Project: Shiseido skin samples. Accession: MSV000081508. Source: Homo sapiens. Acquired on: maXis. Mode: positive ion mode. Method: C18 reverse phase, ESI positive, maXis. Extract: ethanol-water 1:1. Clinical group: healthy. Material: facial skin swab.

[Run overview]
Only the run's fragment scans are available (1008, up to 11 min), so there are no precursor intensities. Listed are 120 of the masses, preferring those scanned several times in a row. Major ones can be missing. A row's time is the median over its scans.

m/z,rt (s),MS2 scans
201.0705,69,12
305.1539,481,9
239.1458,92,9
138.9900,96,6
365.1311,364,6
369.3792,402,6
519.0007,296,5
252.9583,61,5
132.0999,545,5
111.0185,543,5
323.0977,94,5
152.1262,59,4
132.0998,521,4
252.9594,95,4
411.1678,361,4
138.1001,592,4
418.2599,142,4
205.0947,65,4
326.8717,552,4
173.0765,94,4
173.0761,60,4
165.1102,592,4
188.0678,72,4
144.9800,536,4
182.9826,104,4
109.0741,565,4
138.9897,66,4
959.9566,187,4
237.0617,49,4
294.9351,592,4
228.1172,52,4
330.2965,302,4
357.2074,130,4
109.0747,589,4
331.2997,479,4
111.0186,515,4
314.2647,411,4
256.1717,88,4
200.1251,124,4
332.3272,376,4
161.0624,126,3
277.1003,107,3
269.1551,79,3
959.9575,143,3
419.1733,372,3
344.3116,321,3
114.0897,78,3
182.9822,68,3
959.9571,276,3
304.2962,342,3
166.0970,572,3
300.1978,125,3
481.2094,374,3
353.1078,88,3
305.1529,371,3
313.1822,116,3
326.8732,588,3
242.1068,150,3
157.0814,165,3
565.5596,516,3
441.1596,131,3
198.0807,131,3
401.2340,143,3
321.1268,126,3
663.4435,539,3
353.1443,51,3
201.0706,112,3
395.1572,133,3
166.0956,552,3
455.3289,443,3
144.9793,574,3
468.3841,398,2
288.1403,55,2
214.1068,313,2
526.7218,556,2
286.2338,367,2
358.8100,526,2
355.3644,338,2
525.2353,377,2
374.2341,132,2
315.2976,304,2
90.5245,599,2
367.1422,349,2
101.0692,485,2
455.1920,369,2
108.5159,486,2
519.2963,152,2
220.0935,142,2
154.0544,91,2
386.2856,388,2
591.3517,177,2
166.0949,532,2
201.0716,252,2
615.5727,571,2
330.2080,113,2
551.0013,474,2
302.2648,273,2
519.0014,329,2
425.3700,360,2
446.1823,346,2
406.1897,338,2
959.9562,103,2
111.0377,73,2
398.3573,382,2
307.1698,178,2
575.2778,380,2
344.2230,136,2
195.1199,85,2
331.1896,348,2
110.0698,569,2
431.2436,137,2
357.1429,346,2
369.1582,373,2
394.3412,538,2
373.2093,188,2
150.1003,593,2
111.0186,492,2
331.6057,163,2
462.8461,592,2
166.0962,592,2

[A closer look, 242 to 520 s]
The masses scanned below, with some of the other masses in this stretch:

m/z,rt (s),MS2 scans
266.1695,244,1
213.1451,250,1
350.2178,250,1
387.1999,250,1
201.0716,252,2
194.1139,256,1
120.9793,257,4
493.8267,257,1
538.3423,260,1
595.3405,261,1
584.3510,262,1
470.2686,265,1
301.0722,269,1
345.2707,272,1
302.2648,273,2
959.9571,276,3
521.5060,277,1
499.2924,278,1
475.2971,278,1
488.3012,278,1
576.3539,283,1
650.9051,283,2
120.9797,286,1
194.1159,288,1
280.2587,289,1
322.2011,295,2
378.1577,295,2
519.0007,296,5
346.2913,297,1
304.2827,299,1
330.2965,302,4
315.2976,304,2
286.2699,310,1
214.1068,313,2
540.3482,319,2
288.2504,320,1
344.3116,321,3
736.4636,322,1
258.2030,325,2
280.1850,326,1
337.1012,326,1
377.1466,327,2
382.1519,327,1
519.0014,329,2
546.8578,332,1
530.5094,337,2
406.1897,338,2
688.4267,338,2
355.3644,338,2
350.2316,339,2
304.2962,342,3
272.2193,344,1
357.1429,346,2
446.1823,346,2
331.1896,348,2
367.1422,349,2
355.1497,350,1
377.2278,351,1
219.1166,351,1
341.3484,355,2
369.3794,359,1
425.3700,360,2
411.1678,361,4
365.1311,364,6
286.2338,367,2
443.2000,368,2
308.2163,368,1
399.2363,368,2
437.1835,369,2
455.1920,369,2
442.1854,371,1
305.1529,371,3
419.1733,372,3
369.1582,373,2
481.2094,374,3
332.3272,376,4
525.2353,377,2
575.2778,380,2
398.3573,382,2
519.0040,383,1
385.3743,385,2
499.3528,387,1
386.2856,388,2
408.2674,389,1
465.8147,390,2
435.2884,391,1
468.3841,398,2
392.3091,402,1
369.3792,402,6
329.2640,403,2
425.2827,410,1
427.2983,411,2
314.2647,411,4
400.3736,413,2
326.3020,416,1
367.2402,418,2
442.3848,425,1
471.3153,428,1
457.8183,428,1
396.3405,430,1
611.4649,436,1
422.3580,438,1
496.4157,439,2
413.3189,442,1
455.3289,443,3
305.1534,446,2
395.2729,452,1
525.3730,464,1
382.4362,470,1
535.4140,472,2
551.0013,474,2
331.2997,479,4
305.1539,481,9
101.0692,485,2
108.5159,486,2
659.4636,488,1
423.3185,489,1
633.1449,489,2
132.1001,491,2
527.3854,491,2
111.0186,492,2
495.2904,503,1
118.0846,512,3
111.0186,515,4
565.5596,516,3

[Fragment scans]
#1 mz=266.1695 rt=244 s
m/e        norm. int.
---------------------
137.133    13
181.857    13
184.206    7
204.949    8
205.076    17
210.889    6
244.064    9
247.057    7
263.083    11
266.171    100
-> Best ion formula, uncertain: C13H25NNaO3+. This ion alone may not settle the call.

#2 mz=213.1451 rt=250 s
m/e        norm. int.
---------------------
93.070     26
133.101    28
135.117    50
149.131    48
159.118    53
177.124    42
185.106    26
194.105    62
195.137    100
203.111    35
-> Neutral losses: 2 H2O to 177.124. No confident formula. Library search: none.

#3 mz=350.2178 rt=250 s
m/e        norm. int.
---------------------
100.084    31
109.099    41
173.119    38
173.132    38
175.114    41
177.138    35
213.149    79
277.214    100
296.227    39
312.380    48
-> No confident formula. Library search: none.

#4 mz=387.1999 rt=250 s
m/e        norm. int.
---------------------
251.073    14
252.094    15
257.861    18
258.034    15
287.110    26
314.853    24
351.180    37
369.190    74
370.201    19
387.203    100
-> Neutral losses: H2O to 369.190, 2 H2O to 351.180. No confident formula. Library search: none.

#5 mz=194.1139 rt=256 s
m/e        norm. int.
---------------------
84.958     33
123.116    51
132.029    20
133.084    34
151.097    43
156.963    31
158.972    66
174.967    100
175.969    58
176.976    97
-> Likely inorganic or metal-containing ion.

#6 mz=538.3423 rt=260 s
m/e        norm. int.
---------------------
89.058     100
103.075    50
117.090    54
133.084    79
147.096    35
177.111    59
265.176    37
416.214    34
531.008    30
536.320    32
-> Small ions: 89.058 C4H9O2+. No confident formula. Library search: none.

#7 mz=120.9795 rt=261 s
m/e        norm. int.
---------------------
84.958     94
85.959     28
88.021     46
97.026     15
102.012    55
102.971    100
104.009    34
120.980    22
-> Likely inorganic or metal-containing ion.

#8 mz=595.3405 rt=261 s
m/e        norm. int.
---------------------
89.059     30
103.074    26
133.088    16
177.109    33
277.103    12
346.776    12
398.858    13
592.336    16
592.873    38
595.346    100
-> Small ions: 89.059 C4H9O2+. No confident formula. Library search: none.

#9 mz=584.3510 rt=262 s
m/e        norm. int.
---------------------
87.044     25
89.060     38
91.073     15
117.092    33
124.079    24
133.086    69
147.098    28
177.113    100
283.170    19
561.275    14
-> Small ions: 89.060 C4H9O2+, 87.044 C4H7O2+. No confident formula. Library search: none.

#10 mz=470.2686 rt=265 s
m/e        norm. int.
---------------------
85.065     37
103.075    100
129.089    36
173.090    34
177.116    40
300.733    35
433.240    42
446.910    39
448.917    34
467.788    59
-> No confident formula. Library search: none.

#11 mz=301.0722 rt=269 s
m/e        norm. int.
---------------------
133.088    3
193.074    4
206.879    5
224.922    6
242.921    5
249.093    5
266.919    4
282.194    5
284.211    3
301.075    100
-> Best ion formula, uncertain: C18H15NaOP+. This ion alone may not settle the call.

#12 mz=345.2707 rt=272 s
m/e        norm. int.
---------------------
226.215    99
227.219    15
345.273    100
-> C18H37N2O4+; most likely C18H36N2O4 as [M+H]+. No structure assigned. A better scan would help confirm this.
Peaks:
- 226.215 C14H28NO+
- 345.273 precursor
Structure candidates for C18H36N2O4 [M+H]+, most likely first:
- 41% CCCCCCCCCCCC(=O)NCCN(CCO)CC(=O)O
- 59% none of these

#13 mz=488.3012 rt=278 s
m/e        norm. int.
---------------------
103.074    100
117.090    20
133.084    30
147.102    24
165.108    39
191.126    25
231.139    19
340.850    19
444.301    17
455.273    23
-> No confident formula. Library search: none.

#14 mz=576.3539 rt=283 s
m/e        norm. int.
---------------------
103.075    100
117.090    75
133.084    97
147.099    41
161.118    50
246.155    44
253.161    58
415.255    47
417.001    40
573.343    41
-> Best ion formula, uncertain: C25H54NO13+. A better scan would help confirm this.
Peaks:
- 103.075 C5H11O2+
- 117.090 C6H13O2+
- 133.084 C6H13O3+
- 161.118 C8H17O3+
- 253.161 C18H21O+
- 415.255 C18H39O10+

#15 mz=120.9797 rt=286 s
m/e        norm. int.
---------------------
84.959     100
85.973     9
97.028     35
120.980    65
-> Likely inorganic or metal-containing ion. A better scan would help confirm this.

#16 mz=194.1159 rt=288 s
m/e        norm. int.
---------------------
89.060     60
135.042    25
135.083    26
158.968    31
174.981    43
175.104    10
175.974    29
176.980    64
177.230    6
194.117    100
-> Best ion formula, uncertain: C11H16NO2+. A better scan would help confirm this. Some main peaks are unassigned, so the spectrum may be mixed.

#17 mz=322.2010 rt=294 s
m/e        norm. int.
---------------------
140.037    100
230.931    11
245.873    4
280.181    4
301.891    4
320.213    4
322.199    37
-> Best ion formula, uncertain: C15H32NO4S+. A better scan would help confirm this.
Peaks:
- 140.037 C3H10NO3S+
Structure candidates for C15H31NO4S [M+H]+, most likely first:
- 27% 2-[dodecanoyl(methyl)amino]ethanesulfonic acid, CCCCCCCCCCCC(=O)N(C)CCS(=O)(=O)O
- 73% none of these

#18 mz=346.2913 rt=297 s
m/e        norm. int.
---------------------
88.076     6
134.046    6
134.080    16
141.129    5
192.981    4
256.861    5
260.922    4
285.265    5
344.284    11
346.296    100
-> Best ion formula, uncertain: C19H40NO4+. A better scan would help confirm this.

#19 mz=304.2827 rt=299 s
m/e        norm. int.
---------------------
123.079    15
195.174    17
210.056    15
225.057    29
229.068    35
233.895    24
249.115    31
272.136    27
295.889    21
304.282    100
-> Best ion formula, uncertain: C17H38NO3+. A better scan would help confirm this. Some main peaks are unassigned, so the spectrum may be mixed.

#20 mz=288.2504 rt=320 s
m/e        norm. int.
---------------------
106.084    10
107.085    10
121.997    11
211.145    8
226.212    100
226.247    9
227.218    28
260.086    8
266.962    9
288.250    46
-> Best ion formula, uncertain: C16H34NO3+. A better scan would help confirm this. Some main peaks are unassigned, so the spectrum may be mixed.

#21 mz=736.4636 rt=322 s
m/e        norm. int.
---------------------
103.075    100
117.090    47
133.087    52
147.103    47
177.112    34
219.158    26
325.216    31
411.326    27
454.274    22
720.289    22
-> Candidate ion formulas, none certain: C40H66NO11+, score 0.16. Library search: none.

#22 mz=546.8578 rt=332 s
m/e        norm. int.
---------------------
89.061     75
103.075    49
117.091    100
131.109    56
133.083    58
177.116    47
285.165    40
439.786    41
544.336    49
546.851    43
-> Small ions: 131.109 C7H15O2+, 89.061 C4H9O2+. No confident formula. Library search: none.

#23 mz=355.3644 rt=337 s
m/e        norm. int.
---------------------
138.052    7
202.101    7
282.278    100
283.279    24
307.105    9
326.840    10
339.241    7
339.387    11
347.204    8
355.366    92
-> Best ion formula, uncertain: C22H47N2O+. A better scan would help confirm this.
Peaks:
- 282.278 C18H36NO+ loss of C4H11N
- 355.366 precursor

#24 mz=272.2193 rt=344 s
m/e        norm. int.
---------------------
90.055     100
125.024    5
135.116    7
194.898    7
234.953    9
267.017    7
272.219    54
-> C15H30NO3+; most likely C15H29NO3 as [M+H]+. No structure assigned. A better scan would help confirm this.
Peaks:
- 90.055 C3H8NO2+
- 135.116 C10H15+
Structure candidates for C15H29NO3 [M+H]+, most likely first:
- 9% 2-(dodecanoylamino)propanoic acid, CCCCCCCCCCCC(=O)NC(C)C(=O)O
- 6% N-Dodecanoyl-N-methylglycine, CCCCCCCCCCCC(=O)N(C)CC(=O)O
- 85% none of these

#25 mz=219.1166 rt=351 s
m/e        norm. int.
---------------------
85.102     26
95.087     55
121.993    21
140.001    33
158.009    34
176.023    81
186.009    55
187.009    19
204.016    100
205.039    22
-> Small ions: 95.087 C7H11+, 85.102 C6H13+. No confident formula. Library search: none.

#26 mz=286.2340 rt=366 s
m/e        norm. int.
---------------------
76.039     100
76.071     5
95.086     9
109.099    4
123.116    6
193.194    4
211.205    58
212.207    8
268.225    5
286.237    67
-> [M+H]+ of C16H31NO3; probably Gly-C14:0, CCCCCCCCCCCCCC(=O)NCC(=O)O or a near isomer. Likely class: Carboxylic acids and derivatives.
Peaks:
- 76.039 C2H6NO2+
- 95.086 C7H11+
- 123.116 C9H15+
- 193.194 C14H25+ loss of C2H7NO3
- 211.205 C14H27O+ loss of C2H5NO2
- 268.225 C16H30NO2+ loss of H2O
- 286.237 precursor

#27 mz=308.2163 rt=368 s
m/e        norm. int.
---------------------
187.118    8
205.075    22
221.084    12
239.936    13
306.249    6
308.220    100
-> Comes out with scan 26, and together they fit one molecule, C16H31NO3, as [M+H]+ there and [M+Na]+ here. The ion is then C16H31NNaO3+.

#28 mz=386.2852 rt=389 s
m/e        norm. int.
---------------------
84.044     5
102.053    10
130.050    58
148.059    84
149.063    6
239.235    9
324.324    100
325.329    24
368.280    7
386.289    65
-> Best ion formula, uncertain: C21H40NO5+.
Peaks:
- 84.044 C4H6NO+
- 130.050 C5H8NO3+
- 148.059 C5H10NO4+
- 239.235 C16H31O+
- 368.280 C21H38NO4+ loss of H2O
- 386.289 precursor
Structure candidates for C21H39NO5 [M+H]+, most likely first:
- 22% N-Palmitoyl glutamic acid, CCCCCCCCCCCCCCCC(=O)NC(CCC(=O)O)C(=O)O
- 78% none of these

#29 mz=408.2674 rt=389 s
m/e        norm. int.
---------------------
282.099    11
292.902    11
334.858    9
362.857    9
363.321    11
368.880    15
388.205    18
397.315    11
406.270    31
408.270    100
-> Best ion formula, uncertain: C21H39NNaO5+. This ion alone may not settle the call. Some main peaks are unassigned, so the spectrum may be mixed.

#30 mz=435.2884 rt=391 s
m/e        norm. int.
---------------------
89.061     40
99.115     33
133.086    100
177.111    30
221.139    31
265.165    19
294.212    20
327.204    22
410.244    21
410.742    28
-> Small ions: 99.115 C7H15+, 89.061 C4H9O2+. No confident formula. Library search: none.

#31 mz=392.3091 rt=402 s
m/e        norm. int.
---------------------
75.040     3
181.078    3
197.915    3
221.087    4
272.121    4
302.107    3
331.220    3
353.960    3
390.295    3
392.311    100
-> Best ion formula, uncertain: C22H43NNaO3+. This ion alone may not settle the call.

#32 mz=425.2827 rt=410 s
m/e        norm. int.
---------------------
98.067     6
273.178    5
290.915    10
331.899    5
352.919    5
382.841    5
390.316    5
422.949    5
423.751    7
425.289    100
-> Best ion formula, uncertain: C22H42NaO6+. This ion alone may not settle the call.

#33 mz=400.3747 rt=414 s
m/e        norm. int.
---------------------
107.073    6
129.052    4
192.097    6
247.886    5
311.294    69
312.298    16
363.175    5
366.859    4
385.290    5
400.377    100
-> Candidate ion formulas, none certain: C24H50NO3+, score 0.11. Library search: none.

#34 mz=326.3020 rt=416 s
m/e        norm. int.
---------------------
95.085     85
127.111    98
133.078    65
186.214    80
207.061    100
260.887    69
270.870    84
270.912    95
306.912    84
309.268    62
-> Best ion formula, uncertain: C20H40NO2+. A better scan would help confirm this.

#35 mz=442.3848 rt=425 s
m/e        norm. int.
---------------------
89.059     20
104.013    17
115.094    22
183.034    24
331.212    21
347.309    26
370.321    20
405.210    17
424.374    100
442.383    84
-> Neutral losses: H2O to 424.374. Small ions: 89.059 C4H9O2+. Candidate ion formulas, none certain: C26H52NO4+, score 0.57. If right, neutral C26H51NO4, [M+H]+. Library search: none.

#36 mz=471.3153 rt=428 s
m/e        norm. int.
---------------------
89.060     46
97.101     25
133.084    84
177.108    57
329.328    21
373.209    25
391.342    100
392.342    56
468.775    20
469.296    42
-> Small ions: 97.101 C7H13+, 89.060 C4H9O2+. No confident formula. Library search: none.

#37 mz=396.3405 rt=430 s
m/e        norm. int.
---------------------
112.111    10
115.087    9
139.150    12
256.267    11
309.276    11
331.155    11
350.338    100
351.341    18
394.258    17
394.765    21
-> Neutral losses: CH2O2 to 350.338. Small ions: 139.150 C10H19+, 115.087 C5H11N2O+, 112.111 C7H14N+. No confident formula. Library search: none.

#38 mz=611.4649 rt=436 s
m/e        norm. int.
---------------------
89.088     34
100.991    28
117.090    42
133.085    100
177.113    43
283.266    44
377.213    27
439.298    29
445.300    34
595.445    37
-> Candidate ion formulas, none certain: C34H63N2O7+, score 0.12. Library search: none.

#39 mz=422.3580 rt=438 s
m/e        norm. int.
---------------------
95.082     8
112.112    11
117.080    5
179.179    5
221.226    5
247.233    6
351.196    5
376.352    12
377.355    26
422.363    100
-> Neutral losses: CH2O2 to 376.352. Small ions: 112.112 C7H14N+. No confident formula. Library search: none.

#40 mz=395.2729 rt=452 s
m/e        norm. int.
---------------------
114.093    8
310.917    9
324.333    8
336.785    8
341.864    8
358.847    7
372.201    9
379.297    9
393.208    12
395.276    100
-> Composition C21H40NaO5+; not identified further. This ion alone may not settle the call.

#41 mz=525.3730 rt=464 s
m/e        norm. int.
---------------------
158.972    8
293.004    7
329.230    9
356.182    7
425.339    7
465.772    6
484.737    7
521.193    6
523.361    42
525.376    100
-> Composition C28H54NaO7+; not identified further. A better scan would help confirm this.

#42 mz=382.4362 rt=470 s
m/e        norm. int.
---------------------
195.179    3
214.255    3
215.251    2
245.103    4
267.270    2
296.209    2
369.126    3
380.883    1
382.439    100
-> Best ion formula, uncertain: C26H56N+. A better scan would help confirm this.

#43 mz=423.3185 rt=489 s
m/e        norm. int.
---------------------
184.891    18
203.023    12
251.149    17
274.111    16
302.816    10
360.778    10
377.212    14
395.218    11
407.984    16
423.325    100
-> Best ion formula, uncertain: C27H44NaO2+. This ion alone may not settle the call. Some main peaks are unassigned, so the spectrum may be mixed.

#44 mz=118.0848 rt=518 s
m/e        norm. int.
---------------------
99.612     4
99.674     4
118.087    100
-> Best ion formula, uncertain: C5H12NO2+. Possibly formed in the source.

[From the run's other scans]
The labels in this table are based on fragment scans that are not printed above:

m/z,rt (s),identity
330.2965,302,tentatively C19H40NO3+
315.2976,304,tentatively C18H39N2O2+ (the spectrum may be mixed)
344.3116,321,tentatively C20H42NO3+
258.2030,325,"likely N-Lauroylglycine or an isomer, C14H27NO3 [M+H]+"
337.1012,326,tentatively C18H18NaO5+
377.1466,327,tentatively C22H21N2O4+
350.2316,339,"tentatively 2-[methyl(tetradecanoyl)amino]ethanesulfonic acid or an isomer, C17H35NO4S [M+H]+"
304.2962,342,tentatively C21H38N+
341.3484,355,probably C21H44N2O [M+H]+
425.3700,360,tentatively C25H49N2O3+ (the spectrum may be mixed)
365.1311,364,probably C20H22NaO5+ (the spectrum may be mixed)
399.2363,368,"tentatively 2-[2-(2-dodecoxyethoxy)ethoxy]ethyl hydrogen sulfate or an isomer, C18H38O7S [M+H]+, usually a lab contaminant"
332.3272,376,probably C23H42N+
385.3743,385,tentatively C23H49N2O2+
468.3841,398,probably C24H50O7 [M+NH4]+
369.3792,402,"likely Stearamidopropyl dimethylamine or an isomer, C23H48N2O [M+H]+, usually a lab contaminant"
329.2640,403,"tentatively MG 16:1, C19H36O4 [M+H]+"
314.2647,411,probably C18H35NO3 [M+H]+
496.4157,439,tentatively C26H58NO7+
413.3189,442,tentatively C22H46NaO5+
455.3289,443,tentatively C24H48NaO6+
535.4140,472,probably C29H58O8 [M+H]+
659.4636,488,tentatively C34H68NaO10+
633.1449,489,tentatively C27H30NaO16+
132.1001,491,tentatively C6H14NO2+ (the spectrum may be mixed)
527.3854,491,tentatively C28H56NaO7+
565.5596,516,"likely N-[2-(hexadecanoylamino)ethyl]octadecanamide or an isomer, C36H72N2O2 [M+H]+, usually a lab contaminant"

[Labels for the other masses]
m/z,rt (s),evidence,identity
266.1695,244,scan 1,tentatively C13H25NNaO3+
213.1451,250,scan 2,no label
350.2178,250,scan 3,no label
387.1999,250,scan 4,no label
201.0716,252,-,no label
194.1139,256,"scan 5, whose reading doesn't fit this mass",no label
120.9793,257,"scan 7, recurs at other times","probably an inorganic or metal-containing ion (perhaps background, or a peak's tail)"
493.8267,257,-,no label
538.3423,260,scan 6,no label
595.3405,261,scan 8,no label
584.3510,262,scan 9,no label
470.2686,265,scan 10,no label
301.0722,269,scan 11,tentatively C18H15NaOP+
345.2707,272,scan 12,probably C18H36N2O4 [M+H]+
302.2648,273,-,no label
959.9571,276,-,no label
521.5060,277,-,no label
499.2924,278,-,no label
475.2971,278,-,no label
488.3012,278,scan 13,no label
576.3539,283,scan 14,tentatively C25H54NO13+
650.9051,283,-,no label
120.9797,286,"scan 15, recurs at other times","probably an inorganic or metal-containing ion (perhaps background, or a peak's tail)"
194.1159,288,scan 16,tentatively C11H16NO2+ (the spectrum may be mixed)
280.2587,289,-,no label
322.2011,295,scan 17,tentatively C15H32NO4S+
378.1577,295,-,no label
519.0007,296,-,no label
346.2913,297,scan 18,tentatively C19H40NO4+
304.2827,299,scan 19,tentatively C17H38NO3+ (the spectrum may be mixed)
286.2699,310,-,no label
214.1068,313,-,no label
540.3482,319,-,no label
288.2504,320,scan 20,tentatively C16H34NO3+ (the spectrum may be mixed)
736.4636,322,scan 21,no label
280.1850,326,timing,probably [M+Na]+ of the molecule that gives 258.2030 (likely N-Lauroylglycine or an isomer)
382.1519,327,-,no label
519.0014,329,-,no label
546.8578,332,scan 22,no label
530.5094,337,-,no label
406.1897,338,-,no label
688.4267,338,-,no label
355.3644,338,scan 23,tentatively C22H47N2O+
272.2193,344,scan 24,probably C15H29NO3 [M+H]+
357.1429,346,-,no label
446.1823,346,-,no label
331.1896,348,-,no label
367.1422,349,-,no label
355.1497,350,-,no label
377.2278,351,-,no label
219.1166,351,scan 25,no label
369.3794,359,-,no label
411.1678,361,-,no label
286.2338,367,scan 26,"likely Gly-C14:0 or an isomer, C16H31NO3 [M+H]+"
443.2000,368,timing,"probably [M+2Na-H]+ of the molecule that gives 399.2363 (C18H38O7S), usually a lab contaminant"
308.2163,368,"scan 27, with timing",probably [M+Na]+ of the molecule that gives 286.2338 (likely Gly-C14:0 or an isomer)
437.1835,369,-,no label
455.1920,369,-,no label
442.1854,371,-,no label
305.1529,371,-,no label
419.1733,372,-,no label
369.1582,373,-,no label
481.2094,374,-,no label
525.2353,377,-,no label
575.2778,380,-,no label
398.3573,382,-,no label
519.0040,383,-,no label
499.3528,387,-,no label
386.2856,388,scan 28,tentatively C21H40NO5+
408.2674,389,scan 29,tentatively C21H39NNaO5+ (the spectrum may be mixed)
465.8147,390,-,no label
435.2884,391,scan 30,no label
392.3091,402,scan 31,tentatively C22H43NNaO3+
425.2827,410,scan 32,tentatively C22H42NaO6+
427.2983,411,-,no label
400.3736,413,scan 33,no label
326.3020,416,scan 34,tentatively C20H40NO2+
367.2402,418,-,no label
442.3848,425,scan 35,no label
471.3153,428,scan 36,no label
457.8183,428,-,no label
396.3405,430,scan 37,no label
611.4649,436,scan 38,no label
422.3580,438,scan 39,no label
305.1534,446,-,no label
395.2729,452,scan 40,probably C21H40NaO5+
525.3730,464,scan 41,probably C28H54NaO7+
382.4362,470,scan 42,tentatively C26H56N+
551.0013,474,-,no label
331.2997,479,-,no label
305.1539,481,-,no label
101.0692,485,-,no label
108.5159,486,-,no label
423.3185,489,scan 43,tentatively C27H44NaO2+ (the spectrum may be mixed)
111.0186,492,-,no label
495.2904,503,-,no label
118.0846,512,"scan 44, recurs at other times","tentatively C5H12NO2+ (perhaps background, or a peak's tail)"
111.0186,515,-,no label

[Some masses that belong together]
- At 325 s, 2 masses probably come from one molecule, likely N-Lauroylglycine or an isomer (C14H27NO3): 258.2030 [M+H]+ and 280.1850 [M+Na]+.
- At 367 s, 2 masses probably come from one molecule, likely Gly-C14:0 or an isomer (C16H31NO3): 286.2338 [M+H]+ and 308.2163 [M+Na]+.
- At 368 s, 2 masses probably come from one molecule, tentatively 2-[2-(2-dodecoxyethoxy)ethoxy]ethyl hydrogen sulfate or an isomer (C18H38O7S), usually a lab contaminant: 399.2363 [M+H]+ and 443.2000 [M+2Na-H]+.